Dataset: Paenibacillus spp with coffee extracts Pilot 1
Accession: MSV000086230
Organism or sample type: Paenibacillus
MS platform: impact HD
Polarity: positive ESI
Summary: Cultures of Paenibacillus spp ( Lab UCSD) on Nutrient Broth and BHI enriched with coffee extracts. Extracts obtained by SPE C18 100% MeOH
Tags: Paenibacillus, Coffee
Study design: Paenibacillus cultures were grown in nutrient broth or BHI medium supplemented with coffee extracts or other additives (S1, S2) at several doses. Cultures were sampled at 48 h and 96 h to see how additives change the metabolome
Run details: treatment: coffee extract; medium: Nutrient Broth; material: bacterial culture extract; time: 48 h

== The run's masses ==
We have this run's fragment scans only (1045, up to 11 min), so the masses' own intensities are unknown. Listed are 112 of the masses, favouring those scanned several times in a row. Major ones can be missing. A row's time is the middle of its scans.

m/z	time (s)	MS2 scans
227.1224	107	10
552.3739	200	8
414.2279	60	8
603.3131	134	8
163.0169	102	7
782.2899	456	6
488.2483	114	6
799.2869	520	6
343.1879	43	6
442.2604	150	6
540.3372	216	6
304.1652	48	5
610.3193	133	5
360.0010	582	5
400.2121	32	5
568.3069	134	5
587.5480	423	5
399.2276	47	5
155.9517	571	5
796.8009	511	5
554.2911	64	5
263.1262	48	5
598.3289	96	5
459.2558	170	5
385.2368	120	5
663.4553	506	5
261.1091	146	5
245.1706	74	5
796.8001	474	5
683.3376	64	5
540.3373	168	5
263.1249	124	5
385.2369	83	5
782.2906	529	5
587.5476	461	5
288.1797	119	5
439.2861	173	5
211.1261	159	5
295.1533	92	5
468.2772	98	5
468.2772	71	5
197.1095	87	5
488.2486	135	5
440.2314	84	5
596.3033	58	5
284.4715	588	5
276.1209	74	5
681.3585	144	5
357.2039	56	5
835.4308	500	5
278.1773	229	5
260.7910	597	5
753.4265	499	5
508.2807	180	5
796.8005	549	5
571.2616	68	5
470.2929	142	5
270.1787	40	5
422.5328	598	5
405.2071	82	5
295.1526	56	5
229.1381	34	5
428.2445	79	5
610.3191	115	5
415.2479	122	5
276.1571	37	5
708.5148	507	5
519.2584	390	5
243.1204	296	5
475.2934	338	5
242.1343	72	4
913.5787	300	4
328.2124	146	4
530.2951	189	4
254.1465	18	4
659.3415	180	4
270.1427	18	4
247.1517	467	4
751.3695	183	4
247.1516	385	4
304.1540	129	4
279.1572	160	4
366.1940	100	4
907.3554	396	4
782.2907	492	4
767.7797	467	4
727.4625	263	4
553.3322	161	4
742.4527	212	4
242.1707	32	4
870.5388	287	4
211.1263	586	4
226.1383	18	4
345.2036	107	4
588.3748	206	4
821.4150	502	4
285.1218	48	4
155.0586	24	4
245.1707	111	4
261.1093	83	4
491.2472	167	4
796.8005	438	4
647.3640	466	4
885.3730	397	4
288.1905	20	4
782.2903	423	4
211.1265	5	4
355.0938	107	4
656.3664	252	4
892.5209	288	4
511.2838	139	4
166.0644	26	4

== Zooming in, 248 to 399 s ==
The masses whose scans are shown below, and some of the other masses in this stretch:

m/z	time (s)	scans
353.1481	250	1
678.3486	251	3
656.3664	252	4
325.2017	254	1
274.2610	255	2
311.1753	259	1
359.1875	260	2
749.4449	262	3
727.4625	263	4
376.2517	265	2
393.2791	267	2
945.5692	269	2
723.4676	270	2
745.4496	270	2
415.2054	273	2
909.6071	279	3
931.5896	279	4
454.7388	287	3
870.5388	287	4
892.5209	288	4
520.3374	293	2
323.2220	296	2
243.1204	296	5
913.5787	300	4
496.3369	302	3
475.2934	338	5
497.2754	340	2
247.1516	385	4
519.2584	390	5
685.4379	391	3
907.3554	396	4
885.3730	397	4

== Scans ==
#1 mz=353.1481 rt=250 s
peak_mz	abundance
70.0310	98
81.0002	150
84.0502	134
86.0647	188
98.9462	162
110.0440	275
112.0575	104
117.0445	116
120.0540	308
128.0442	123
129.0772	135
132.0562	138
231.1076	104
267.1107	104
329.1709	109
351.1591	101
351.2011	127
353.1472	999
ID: Fragments with one fitting formula: 117.0445 C7H5N2+.

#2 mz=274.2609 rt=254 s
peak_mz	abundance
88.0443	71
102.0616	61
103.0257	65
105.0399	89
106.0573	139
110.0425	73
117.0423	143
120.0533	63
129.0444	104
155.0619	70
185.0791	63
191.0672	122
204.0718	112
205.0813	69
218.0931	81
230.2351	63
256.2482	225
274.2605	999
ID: No annotation.

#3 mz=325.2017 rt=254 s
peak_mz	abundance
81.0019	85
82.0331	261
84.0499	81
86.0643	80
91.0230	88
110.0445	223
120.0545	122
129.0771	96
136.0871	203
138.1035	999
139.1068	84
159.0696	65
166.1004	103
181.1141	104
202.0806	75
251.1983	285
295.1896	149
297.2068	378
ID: Neutral losses: CO to 297.2068, CH2O to 295.1896.

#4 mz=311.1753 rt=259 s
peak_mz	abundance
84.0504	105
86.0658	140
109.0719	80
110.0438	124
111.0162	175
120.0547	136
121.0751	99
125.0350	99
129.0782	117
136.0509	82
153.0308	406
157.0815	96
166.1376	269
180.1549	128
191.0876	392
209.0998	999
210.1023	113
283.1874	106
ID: No annotation.

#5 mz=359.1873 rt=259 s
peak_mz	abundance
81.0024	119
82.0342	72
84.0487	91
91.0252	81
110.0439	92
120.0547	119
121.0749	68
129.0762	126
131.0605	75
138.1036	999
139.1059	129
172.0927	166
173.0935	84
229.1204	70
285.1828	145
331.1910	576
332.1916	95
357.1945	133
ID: Neutral losses: CO to 331.1910. Fragments with one fitting formula: 131.0605 C8H7N2+.

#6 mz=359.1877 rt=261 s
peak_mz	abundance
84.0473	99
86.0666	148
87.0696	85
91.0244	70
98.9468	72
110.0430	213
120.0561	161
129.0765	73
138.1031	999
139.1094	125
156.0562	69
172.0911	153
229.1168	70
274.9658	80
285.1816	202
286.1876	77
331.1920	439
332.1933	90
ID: Neutral losses: CO to 331.1920.

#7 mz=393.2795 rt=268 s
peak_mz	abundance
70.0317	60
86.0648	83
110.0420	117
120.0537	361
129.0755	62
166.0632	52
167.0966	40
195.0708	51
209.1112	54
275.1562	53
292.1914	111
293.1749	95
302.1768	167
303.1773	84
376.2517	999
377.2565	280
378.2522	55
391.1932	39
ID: Neutral losses: NH3 to 376.2517. Ranked ion formulas (unconfirmed): C19H41N2O4S+, score 0.46.

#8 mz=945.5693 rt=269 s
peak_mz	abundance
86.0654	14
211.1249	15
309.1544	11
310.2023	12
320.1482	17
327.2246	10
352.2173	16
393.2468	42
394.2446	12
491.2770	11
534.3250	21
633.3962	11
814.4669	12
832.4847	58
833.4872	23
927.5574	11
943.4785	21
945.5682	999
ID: Neutral losses: H2O to 927.5574.

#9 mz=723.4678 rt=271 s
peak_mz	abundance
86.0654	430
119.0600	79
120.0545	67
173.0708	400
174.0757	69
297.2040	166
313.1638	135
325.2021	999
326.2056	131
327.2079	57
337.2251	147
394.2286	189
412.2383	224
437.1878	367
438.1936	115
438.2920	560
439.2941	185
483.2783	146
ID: Fragments with one fitting formula: 119.0600 C7H7N2+.

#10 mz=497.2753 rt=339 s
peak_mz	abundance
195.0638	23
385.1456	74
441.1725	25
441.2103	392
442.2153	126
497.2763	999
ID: Neutral losses: C4H8 to 441.2103. Ranked ion formulas (unconfirmed): C24H42NaO9+, score 0.08.

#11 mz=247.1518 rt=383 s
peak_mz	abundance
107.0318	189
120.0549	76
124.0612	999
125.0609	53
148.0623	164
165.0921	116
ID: Unassigned.

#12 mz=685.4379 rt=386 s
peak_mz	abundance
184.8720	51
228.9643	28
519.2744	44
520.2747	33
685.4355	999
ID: Ion formula C42H63NaO4P+; adduct and structure open. This ion alone may not settle the call.

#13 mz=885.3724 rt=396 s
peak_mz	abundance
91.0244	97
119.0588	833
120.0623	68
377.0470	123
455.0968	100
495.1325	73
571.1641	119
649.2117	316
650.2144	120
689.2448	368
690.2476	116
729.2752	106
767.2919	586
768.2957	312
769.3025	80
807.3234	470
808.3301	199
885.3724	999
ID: Ion formula probably C42H61O20+. This ion alone may not settle the call.

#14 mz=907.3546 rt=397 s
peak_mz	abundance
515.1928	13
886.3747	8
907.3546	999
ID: Ion formula probably C42H60NaO20+. This scan alone may not settle the call. (p = 0.70)

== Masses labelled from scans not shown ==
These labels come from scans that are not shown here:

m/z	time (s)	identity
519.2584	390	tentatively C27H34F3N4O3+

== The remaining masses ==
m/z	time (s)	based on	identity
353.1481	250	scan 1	unknown
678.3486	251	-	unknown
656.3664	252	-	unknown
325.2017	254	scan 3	unknown
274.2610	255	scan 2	unknown
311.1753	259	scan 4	unknown
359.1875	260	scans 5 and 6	unknown
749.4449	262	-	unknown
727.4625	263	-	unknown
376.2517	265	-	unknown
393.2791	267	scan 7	unknown
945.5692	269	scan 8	unknown
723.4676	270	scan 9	unknown
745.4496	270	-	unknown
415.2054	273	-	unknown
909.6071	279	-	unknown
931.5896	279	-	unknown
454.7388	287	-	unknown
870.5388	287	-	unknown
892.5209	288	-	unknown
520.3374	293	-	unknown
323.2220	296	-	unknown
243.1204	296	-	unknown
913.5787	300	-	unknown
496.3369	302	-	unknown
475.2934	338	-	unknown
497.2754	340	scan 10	unknown
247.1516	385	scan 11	unknown
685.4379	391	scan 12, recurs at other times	probably C42H63NaO4P+ (perhaps background, or a peak's tail)
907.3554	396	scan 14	tentatively C42H60NaO20+
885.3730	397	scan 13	tentatively C42H61O20+